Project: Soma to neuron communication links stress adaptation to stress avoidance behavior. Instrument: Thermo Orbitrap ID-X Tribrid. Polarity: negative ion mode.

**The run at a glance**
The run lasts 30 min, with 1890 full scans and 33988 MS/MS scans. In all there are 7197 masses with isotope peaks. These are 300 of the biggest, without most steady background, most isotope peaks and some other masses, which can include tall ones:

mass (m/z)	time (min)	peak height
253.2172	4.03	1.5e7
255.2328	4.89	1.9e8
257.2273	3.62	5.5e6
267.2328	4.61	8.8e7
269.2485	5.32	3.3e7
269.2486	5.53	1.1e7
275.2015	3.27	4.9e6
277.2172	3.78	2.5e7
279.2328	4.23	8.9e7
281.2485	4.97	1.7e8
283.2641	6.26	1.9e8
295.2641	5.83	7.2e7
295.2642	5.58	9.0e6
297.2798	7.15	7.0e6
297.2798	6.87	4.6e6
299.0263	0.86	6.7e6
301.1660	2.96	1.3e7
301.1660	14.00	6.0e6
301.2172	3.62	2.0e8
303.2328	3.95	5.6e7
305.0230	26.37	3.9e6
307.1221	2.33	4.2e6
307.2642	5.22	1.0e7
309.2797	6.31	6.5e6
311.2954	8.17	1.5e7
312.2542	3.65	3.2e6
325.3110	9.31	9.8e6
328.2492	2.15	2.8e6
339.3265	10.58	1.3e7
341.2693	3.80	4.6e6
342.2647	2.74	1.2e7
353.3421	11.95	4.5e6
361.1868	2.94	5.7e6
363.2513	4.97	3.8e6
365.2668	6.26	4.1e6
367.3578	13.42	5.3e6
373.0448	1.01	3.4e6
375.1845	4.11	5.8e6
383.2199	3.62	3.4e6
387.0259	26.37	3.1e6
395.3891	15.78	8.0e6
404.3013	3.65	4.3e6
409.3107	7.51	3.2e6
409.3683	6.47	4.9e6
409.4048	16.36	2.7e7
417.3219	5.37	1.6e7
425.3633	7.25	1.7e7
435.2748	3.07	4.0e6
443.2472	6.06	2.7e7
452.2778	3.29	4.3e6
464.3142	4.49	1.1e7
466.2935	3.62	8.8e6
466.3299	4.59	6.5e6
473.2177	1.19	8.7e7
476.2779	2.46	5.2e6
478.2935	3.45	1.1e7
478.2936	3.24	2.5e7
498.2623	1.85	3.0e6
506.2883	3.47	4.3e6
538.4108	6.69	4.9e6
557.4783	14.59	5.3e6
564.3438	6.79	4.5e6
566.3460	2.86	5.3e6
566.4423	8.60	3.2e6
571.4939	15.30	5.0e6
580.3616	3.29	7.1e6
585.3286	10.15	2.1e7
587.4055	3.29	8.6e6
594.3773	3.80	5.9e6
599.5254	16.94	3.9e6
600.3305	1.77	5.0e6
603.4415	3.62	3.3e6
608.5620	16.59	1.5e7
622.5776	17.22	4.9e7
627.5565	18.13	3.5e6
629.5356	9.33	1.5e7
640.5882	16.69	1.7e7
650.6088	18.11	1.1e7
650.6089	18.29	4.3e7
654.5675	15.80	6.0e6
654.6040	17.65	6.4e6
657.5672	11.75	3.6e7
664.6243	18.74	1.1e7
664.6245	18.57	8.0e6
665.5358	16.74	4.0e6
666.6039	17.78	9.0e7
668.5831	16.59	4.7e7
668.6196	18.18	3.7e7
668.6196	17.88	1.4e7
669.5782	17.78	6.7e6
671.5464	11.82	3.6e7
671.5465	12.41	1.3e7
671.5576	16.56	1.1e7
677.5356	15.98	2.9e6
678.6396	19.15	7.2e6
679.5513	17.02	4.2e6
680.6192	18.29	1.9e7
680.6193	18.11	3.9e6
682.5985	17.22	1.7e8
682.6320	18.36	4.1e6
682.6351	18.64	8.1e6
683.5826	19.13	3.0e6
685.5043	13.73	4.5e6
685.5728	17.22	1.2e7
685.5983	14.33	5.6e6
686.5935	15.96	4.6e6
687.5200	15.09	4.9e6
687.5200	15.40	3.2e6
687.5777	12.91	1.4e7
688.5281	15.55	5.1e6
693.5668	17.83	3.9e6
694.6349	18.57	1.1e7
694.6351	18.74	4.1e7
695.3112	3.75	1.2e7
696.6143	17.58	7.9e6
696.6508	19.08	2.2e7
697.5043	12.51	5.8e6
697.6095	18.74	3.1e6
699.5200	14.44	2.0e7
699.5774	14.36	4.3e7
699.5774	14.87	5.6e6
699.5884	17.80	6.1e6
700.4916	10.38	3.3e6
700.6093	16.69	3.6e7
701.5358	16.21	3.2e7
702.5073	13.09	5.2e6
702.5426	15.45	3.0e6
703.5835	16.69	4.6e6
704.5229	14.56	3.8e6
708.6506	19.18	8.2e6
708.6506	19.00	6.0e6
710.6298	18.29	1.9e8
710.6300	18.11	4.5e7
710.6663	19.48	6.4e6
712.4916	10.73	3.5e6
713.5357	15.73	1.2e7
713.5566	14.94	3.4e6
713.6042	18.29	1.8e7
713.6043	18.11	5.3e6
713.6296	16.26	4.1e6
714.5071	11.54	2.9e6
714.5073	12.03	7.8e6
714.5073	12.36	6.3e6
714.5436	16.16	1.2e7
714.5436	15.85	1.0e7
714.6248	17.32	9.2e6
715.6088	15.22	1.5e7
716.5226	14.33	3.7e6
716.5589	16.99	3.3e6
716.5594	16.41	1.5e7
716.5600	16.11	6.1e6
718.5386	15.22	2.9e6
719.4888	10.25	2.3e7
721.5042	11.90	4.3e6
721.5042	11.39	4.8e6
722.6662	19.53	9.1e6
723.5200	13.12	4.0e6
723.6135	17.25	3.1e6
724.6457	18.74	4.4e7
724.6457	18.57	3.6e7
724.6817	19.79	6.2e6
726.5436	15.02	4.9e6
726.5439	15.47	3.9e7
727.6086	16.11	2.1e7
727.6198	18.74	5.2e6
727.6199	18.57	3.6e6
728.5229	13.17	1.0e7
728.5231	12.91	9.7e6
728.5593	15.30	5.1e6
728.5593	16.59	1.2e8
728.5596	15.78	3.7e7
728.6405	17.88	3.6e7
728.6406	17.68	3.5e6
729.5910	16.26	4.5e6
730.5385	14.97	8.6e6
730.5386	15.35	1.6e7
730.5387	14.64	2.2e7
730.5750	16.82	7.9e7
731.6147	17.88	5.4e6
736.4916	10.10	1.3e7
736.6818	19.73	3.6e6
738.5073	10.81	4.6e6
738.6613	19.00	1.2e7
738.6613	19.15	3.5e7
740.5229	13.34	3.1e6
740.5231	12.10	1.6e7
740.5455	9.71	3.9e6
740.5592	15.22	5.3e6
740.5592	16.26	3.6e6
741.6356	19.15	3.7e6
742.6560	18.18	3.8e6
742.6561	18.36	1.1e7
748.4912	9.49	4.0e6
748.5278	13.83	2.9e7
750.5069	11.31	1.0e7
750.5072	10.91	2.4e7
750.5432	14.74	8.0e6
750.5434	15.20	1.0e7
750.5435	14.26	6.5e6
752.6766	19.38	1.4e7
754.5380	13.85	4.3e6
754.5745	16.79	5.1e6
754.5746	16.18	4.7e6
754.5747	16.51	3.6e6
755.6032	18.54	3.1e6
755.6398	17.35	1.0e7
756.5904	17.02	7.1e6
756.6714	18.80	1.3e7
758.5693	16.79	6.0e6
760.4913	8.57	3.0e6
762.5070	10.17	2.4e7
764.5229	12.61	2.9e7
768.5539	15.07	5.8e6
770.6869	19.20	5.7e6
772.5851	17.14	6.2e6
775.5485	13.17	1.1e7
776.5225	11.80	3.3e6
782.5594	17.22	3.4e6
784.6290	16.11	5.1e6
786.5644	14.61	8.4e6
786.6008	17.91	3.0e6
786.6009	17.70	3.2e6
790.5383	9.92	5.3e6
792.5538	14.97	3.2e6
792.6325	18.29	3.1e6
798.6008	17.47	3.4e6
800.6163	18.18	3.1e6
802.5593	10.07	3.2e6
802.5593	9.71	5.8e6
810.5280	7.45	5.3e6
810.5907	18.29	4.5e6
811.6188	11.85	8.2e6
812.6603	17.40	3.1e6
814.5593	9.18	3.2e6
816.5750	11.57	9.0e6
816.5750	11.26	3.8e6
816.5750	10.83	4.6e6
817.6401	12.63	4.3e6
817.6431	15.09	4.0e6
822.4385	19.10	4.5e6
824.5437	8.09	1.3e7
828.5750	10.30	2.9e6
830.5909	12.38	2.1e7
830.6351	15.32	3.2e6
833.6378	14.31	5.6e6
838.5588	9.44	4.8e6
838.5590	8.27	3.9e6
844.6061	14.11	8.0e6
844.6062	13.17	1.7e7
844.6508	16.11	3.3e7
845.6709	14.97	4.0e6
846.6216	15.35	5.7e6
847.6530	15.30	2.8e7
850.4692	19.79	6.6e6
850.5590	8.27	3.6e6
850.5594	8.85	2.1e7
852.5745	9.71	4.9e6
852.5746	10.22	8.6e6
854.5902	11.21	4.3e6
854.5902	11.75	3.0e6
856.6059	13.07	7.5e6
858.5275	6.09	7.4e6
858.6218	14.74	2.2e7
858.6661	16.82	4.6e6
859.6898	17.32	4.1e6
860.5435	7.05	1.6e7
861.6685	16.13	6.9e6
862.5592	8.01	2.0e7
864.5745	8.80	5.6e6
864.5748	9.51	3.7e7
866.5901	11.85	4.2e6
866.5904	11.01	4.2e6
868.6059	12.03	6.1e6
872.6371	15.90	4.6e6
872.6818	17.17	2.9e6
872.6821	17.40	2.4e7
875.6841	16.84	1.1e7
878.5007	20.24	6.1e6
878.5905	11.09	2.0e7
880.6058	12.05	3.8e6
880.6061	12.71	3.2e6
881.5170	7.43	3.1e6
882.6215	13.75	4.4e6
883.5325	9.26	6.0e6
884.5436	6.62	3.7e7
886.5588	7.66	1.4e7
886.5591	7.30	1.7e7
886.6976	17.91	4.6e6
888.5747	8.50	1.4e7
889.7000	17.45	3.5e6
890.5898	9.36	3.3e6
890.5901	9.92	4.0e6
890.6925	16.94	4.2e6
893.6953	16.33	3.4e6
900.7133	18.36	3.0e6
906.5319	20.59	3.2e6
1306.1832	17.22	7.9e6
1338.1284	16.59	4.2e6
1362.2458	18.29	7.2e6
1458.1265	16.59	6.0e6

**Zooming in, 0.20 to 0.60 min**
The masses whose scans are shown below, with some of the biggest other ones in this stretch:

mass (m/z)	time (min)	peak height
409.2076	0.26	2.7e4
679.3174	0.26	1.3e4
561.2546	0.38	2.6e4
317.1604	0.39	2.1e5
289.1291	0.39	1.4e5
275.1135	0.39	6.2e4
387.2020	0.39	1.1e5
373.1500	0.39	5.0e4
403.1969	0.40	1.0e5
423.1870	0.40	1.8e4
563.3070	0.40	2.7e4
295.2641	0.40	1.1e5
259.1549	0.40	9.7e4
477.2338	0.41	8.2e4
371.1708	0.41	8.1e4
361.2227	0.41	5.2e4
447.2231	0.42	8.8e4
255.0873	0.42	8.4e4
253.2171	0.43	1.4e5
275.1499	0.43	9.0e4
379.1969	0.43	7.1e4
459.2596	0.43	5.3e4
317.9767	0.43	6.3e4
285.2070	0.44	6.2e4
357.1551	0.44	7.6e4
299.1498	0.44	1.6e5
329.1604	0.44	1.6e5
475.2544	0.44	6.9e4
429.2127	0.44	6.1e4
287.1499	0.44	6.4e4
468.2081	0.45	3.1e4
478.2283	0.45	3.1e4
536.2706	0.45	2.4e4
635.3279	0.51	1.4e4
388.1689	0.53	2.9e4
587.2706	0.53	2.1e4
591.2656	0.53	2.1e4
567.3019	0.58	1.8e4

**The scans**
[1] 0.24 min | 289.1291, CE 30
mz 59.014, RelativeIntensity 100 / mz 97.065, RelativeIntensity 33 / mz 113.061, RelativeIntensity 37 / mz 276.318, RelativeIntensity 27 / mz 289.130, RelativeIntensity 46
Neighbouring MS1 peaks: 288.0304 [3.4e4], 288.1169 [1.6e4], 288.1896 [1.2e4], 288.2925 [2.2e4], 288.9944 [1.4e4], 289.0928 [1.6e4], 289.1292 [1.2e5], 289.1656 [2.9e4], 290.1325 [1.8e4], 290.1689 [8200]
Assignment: Ion formula probably C13H21O7-.
Assigned peaks:
- 59.014 C2H3O2-
- 97.065 C6H9O-
- 113.061 C6H9O2-
- 289.130 C13H21O7- (precursor)

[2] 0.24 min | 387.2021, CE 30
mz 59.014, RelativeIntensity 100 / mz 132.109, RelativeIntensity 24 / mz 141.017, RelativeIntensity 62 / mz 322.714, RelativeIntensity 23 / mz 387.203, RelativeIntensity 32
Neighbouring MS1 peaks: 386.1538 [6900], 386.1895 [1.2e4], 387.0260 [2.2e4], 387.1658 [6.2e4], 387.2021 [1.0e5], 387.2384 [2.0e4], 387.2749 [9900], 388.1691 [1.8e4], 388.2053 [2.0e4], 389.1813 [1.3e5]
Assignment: Ion formula probably C19H31O8-. The spectrum may be mixed.

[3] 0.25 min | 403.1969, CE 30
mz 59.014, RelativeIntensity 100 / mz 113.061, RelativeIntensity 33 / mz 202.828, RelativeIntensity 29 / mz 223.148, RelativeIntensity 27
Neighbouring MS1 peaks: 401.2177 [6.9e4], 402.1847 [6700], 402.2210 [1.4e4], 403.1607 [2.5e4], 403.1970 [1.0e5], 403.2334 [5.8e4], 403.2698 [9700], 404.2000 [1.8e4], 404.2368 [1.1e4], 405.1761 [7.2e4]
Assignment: Ion formula probably C19H31O9-.
Assigned peaks:
- 59.014 C2H3O2-
- 113.061 C6H9O2-

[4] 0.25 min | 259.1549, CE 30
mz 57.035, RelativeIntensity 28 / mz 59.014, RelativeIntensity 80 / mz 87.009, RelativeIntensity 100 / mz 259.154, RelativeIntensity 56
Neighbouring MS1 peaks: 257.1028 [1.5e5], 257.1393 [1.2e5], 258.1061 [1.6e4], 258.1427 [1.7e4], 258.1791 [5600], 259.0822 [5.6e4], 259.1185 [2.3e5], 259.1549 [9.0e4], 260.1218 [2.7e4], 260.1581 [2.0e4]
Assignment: C13H23O5-; most likely C12H22O3 as [M+HCOO]-. No structure assigned. The spectrum may be mixed.
Assigned peaks:
- 57.035 C3H5O-
- 59.014 C2H3O2-
- 87.009 C3H3O3-
- 259.154 C13H23O5- (precursor)

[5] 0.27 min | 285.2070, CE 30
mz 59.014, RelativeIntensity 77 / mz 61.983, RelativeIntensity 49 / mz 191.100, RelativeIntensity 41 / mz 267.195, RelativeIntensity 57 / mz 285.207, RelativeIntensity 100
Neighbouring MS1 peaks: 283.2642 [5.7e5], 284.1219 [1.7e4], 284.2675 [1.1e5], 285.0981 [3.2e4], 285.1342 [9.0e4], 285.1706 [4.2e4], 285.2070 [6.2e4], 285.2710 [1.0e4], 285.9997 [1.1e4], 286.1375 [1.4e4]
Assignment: Ion formula C16H29O4-; adduct and structure open. The spectrum may be mixed.

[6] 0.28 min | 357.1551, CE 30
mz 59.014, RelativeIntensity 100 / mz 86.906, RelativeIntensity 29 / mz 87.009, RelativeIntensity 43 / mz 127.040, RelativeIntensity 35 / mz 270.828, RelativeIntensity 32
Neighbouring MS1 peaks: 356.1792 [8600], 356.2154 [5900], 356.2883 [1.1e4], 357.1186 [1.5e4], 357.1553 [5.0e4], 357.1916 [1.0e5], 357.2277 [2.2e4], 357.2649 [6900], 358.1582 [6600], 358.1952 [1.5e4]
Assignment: Ion formula C17H25O8-; adduct and structure open. This scan alone may not settle the call. The spectrum may be mixed.
Assigned peaks:
- 59.014 C2H3O2-
- 87.009 C3H3O3-
- 127.040 C6H7O3-

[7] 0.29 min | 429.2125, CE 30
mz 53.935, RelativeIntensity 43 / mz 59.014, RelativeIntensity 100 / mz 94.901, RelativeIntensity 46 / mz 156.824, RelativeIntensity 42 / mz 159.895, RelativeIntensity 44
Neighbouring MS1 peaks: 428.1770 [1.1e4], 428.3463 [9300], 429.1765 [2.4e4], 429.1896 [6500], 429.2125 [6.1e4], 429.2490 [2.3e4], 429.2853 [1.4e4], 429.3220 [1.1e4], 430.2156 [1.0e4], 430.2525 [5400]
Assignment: Ion formula probably C21H33O9-. This scan alone may not settle the call. Some main peaks are unassigned, so the spectrum may be mixed. The spectrum may be mixed.

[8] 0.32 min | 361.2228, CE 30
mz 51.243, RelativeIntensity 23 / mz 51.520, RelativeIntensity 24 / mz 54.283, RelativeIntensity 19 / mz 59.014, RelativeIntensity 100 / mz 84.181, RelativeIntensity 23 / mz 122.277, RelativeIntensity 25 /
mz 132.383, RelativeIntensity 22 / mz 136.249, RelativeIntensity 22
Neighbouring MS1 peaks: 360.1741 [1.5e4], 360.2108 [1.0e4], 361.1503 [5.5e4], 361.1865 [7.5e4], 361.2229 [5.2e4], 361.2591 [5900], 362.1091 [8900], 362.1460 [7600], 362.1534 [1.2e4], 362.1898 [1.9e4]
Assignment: Ion formula C18H33O7-; adduct and structure open. This scan alone may not settle the call. Some main peaks are unassigned, so the spectrum may be mixed. The spectrum may be mixed.

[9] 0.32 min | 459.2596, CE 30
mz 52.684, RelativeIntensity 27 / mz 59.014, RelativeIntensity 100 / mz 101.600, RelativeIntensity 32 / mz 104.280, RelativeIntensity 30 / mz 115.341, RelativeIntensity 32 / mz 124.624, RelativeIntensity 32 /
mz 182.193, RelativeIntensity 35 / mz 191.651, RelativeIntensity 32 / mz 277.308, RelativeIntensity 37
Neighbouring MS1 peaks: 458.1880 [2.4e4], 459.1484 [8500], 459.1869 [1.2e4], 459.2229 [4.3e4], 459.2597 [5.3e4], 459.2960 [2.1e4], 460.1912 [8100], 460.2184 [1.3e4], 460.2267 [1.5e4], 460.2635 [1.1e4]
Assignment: Ion formula probably C23H39O9-. This scan alone may not settle the call. Some main peaks are unassigned, so the spectrum may be mixed. The spectrum may be mixed.

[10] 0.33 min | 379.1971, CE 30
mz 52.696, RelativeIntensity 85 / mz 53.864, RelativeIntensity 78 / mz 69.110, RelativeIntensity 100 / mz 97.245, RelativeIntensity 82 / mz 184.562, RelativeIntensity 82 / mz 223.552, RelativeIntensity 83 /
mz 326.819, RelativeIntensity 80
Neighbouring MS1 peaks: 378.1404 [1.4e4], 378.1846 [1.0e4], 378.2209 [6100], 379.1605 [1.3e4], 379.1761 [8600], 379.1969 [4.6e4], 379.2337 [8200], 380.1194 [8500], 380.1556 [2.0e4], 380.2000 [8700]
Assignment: Ion formula probably C17H31O9-. This scan alone may not settle the call. Some main peaks are unassigned, so the spectrum may be mixed.

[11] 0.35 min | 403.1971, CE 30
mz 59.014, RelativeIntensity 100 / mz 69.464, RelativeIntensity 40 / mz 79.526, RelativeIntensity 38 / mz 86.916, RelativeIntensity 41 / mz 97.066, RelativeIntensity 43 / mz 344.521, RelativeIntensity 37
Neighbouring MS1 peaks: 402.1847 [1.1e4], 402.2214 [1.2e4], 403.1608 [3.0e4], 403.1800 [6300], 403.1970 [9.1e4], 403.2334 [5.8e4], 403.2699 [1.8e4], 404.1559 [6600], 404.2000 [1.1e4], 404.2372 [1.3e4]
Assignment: Ion formula C19H31O9-; adduct and structure open. This scan alone may not settle the call. Some main peaks are unassigned, so the spectrum may be mixed. The spectrum may be mixed.

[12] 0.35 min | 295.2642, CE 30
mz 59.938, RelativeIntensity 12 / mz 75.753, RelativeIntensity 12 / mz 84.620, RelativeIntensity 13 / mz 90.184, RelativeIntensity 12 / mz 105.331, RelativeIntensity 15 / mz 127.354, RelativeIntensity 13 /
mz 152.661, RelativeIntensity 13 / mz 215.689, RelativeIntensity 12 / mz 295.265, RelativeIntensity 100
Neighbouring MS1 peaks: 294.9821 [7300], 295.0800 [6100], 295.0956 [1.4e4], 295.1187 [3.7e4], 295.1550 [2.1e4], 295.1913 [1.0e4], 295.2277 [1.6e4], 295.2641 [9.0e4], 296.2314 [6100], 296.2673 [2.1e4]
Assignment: Ion formula probably C19H35O2-. This scan alone may not settle the call. The spectrum may be mixed.

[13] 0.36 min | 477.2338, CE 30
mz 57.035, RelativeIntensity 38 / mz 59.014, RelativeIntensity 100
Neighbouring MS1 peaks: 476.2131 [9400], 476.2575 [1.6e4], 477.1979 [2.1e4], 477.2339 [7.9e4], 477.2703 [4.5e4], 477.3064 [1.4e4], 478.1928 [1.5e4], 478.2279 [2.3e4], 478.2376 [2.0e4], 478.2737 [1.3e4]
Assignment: Ion formula probably C22H37O11-. This scan alone may not settle the call. The spectrum may be mixed.
Assigned peaks:
- 57.035 C3H5O-
- 59.014 C2H3O2-

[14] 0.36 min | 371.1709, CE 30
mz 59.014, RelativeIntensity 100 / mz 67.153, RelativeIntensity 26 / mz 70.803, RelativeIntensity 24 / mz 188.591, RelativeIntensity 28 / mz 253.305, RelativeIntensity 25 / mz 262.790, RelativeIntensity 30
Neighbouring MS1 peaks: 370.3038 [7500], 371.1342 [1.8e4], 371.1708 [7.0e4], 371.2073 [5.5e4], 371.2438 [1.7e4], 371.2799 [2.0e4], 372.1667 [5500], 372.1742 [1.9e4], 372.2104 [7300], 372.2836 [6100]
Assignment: Ion formula probably C18H27O8-. Some main peaks are unassigned, so the spectrum may be mixed. The spectrum may be mixed.

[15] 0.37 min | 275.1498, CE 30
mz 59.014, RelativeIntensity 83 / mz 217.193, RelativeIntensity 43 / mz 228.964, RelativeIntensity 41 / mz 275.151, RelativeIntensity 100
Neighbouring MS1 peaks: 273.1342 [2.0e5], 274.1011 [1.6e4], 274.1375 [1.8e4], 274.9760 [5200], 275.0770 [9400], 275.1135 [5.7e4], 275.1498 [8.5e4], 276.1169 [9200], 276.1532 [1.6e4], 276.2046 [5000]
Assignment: Ion formula probably C13H23O6-.

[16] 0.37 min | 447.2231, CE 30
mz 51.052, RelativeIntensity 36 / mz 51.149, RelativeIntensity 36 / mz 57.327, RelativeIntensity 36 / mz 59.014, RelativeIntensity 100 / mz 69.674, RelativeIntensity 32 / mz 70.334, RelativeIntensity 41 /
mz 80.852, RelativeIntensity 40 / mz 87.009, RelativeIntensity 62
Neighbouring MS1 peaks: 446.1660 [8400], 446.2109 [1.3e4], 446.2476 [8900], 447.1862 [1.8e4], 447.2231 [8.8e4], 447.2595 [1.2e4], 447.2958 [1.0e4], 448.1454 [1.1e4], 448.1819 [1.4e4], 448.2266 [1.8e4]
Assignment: Ion formula C21H35O10-; adduct and structure open. Some main peaks are unassigned, so the spectrum may be mixed.

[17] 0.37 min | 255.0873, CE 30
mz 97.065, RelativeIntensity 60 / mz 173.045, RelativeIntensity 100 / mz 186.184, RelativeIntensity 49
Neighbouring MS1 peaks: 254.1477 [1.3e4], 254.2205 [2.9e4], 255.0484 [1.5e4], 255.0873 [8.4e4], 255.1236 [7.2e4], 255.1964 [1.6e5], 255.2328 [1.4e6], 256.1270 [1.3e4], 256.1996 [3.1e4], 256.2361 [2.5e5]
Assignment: Ion formula probably C12H15O6-. The spectrum may be mixed.
Assigned peaks:
- 97.065 C6H9O-
- 173.045 C7H9O5- loss of C5H6O

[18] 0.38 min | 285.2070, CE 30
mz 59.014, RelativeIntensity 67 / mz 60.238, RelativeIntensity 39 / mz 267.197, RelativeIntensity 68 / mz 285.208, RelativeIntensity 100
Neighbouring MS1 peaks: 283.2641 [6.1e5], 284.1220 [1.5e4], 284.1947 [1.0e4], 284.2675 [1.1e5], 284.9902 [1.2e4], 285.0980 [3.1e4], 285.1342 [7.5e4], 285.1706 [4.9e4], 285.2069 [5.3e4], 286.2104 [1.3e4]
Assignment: Ion formula C16H29O4-; adduct and structure open. The spectrum may be mixed.
Assigned peaks:
- 59.014 C2H3O2-
- 267.197 C16H27O3- loss of H2O
- 285.208 C16H29O4- (precursor)

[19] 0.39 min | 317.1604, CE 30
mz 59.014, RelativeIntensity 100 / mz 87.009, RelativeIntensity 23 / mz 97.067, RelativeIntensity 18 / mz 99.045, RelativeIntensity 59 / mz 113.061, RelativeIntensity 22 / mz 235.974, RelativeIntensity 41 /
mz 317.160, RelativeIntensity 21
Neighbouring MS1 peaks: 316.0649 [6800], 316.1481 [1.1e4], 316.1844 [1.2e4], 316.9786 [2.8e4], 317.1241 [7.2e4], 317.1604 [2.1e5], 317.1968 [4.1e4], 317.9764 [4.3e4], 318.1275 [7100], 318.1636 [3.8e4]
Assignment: Ion formula probably C15H25O7-.
Assigned peaks:
- 59.014 C2H3O2-
- 87.009 C3H3O3-
- 97.067 C6H9O-
- 99.045 C5H7O2-
- 113.061 C6H9O2-
- 317.160 C15H25O7- (precursor)

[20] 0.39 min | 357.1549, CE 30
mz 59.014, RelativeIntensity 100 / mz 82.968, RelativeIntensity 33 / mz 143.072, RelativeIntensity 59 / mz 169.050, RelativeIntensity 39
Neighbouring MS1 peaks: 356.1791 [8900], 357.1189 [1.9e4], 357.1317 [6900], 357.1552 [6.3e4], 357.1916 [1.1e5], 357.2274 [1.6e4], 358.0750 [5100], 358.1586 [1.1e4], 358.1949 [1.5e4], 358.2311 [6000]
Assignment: Ion formula probably C17H25O8-. This scan alone may not settle the call. The spectrum may be mixed.
Assigned peaks:
- 59.014 C2H3O2-
- 143.072 C7H11O3-
- 169.050 C8H9O4-

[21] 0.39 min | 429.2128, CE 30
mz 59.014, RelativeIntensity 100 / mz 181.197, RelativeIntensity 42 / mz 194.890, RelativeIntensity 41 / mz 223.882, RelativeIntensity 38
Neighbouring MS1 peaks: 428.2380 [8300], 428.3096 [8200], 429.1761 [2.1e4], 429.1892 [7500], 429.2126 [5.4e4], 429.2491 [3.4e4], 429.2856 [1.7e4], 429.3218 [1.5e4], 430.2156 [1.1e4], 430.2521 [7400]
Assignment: Ion formula probably C21H33O9-. This scan alone may not settle the call. The spectrum may be mixed.
Assigned peaks:
- 59.014 C2H3O2-
- 181.197 C13H25-

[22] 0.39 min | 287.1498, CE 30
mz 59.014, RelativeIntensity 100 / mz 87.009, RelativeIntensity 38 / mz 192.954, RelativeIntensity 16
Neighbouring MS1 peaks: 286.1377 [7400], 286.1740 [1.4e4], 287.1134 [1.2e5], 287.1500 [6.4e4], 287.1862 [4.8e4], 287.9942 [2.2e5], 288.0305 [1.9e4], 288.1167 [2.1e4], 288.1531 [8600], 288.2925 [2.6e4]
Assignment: C14H23O6-; most likely C14H24O6 as [M-H]-. No structure assigned. The spectrum may be mixed.
Assigned peaks:
- 59.014 C2H3O2-
- 87.009 C3H3O3-

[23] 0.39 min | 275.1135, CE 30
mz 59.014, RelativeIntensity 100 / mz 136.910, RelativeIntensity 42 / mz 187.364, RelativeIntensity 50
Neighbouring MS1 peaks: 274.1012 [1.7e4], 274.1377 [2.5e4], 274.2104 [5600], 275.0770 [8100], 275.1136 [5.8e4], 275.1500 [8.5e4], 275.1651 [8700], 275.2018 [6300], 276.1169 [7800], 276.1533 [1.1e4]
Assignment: Ion formula C12H19O7-; adduct and structure open. This scan alone may not settle the call. The spectrum may be mixed.
Assigned peaks:
- 59.014 C2H3O2-

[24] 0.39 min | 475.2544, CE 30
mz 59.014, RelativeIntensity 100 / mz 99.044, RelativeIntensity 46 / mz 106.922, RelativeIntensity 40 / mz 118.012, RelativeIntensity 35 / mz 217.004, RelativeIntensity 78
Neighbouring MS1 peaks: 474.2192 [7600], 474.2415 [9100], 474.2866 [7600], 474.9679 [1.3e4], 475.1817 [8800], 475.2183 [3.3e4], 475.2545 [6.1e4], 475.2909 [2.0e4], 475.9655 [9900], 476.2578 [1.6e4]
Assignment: Ion formula probably C23H39O10-. Some main peaks are unassigned, so the spectrum may be mixed. The spectrum may be mixed.

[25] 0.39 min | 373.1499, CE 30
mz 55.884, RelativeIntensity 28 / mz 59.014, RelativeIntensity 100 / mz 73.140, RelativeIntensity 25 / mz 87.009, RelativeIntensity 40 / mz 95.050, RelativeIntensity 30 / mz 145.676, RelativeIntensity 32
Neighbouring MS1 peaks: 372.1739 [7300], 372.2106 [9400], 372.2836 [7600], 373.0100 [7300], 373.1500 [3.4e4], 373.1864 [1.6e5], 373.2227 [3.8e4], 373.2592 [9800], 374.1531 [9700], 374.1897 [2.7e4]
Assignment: Ion formula C17H25O9-; adduct and structure open. The spectrum may be mixed.
Assigned peaks:
- 59.014 C2H3O2-
- 87.009 C3H3O3-
- 95.050 C6H7O-

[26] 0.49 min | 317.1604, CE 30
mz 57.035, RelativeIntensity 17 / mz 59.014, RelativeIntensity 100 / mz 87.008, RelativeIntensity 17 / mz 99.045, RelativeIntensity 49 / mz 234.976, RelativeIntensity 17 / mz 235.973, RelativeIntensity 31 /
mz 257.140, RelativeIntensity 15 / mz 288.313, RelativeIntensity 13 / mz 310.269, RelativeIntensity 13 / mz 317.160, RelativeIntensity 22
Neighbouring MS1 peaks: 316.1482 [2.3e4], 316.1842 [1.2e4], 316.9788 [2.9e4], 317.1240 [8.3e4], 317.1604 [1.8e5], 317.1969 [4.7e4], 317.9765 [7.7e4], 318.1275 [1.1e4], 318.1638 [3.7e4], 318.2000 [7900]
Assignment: Ion formula probably C15H25O7-.
Assigned peaks:
- 57.035 C3H5O-
- 59.014 C2H3O2-
- 87.008 C3H3O3-
- 99.045 C5H7O2-
- 257.140 C13H21O5- loss of C2H4O2
- 317.160 C15H25O7- (precursor)

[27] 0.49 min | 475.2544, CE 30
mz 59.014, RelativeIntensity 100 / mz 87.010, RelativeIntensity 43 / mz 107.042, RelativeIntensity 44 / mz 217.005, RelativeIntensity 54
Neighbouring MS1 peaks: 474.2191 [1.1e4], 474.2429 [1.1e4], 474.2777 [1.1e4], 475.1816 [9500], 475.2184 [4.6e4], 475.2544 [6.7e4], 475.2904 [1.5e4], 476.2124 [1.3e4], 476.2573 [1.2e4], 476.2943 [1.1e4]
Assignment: Ion formula probably C23H39O10-. Another ion of the same compound would help confirm this. The spectrum may be mixed.
Assigned peaks:
- 59.014 C2H3O2-
- 87.010 C3H3O3-

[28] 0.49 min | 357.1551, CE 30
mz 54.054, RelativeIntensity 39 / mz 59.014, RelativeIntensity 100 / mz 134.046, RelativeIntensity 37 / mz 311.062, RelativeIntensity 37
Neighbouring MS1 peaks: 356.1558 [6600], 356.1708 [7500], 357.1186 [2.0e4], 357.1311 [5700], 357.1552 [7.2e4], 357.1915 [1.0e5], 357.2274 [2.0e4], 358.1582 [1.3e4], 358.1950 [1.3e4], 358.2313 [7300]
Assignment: Ion formula probably C17H25O8-. Some main peaks are unassigned, so the spectrum may be mixed. The spectrum may be mixed.

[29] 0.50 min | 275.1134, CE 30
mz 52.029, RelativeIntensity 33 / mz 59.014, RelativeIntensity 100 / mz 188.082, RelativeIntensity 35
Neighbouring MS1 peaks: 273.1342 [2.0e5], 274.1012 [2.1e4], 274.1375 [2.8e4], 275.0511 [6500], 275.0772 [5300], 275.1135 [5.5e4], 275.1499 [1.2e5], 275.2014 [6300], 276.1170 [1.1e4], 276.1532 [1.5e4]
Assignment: Ion formula probably C12H19O7-. The spectrum may be mixed.
Assigned peaks:
- 59.014 C2H3O2-

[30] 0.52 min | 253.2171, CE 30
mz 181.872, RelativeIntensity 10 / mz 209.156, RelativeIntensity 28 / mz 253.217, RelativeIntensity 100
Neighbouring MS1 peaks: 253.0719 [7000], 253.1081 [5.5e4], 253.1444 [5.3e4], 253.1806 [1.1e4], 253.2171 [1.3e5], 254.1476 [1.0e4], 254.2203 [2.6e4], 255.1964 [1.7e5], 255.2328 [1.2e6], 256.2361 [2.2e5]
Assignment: Ion formula C16H29O2-; adduct and structure open. This scan alone may not settle the call.
Assigned peaks:
- 209.156 C13H21O2- loss of C3H8
- 253.217 C16H29O2- (precursor)

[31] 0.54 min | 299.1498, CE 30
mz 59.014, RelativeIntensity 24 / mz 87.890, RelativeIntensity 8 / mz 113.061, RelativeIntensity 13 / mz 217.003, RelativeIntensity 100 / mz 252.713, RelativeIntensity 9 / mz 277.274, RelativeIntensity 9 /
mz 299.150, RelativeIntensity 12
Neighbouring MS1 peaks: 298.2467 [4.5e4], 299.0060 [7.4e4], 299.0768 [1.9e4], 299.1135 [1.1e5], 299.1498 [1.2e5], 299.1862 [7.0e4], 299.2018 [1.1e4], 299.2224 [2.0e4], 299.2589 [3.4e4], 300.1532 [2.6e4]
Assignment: Ion formula probably C15H23O6-. Another ion of the same compound would help confirm this. Some main peaks are unassigned, so the spectrum may be mixed. The spectrum may be mixed.

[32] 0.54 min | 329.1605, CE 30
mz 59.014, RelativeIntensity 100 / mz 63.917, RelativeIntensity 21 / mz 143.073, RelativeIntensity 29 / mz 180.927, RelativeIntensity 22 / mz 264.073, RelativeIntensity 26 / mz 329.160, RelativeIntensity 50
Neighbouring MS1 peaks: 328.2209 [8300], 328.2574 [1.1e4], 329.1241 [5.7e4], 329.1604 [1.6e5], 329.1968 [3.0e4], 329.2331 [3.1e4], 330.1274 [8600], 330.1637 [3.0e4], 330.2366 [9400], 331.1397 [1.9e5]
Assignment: Ion formula probably C16H25O7-. This scan alone may not settle the call.
Assigned peaks:
- 59.014 C2H3O2-
- 329.160 C16H25O7- (precursor)

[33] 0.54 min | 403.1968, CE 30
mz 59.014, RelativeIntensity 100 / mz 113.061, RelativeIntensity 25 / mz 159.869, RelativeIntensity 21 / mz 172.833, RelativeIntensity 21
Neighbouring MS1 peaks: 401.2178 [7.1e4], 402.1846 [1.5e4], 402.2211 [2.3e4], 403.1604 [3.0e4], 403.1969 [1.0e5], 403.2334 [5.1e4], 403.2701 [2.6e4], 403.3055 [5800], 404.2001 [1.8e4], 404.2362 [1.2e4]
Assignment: Ion formula probably C19H31O9-. The spectrum may be mixed.
Assigned peaks:
- 59.014 C2H3O2-
- 113.061 C6H9O2-

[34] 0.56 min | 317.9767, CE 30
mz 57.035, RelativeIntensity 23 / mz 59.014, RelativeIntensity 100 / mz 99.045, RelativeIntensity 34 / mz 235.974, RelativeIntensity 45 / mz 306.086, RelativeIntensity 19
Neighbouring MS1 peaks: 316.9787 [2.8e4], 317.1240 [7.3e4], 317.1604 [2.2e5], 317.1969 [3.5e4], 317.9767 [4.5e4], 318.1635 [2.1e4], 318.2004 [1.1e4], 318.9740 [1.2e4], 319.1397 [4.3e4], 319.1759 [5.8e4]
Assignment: No annotation. The spectrum may be mixed.

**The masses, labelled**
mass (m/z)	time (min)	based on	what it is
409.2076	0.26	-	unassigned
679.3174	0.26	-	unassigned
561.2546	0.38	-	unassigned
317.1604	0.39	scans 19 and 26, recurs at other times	tentatively C15H25O7- (perhaps background, or a peak's tail)
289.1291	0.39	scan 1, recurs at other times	tentatively C13H21O7- (perhaps background, or a peak's tail)
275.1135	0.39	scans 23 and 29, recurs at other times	probably C12H19O7- (the spectrum may be mixed) (perhaps background, or a peak's tail)
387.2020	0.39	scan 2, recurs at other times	tentatively C19H31O8- (the spectrum may be mixed) (perhaps background, or a peak's tail)
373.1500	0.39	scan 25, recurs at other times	C17H25O9- (the spectrum may be mixed) (perhaps background, or a peak's tail)
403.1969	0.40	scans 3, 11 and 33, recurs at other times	tentatively C19H31O9- (perhaps background, or a peak's tail)
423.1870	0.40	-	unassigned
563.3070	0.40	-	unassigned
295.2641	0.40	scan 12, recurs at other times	tentatively C19H35O2- (the spectrum may be mixed) (perhaps background, or a peak's tail)
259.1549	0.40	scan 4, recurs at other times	probably C12H22O3 [M+HCOO]- (the spectrum may be mixed) (perhaps background, or a peak's tail)
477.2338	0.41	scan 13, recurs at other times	tentatively C22H37O11- (the spectrum may be mixed) (perhaps background, or a peak's tail)
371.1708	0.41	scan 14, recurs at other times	tentatively C18H27O8- (the spectrum may be mixed) (perhaps background, or a peak's tail)
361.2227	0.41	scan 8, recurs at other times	probably C18H33O7- (the spectrum may be mixed) (perhaps background, or a peak's tail)
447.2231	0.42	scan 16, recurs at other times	probably C21H35O10- (the spectrum may be mixed) (perhaps background, or a peak's tail)
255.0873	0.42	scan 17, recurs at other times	tentatively C12H15O6- (the spectrum may be mixed) (perhaps background, or a peak's tail)
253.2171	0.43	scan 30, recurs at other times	probably C16H29O2- (perhaps background, or a peak's tail)
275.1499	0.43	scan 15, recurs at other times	tentatively C13H23O6- (perhaps background, or a peak's tail)
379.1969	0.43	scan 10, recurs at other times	tentatively C17H31O9- (the spectrum may be mixed) (perhaps background, or a peak's tail)
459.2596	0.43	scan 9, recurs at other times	tentatively C23H39O9- (the spectrum may be mixed) (perhaps background, or a peak's tail)
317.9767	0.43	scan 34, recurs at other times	unassigned (perhaps background, or a peak's tail)
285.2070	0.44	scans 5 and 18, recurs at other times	probably C16H29O4- (the spectrum may be mixed) (perhaps background, or a peak's tail)
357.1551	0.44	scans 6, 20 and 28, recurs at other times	probably C17H25O8- (the spectrum may be mixed) (perhaps background, or a peak's tail)
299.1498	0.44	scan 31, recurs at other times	tentatively C15H23O6- (the spectrum may be mixed) (perhaps background, or a peak's tail)
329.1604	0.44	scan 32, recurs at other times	tentatively C16H25O7- (perhaps background, or a peak's tail)
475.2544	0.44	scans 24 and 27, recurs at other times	tentatively C23H39O10- (the spectrum may be mixed) (perhaps background, or a peak's tail)
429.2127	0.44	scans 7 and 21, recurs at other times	tentatively C21H33O9- (the spectrum may be mixed) (perhaps background, or a peak's tail)
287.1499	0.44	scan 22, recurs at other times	probably C14H24O6 [M-H]- (the spectrum may be mixed) (perhaps background, or a peak's tail)
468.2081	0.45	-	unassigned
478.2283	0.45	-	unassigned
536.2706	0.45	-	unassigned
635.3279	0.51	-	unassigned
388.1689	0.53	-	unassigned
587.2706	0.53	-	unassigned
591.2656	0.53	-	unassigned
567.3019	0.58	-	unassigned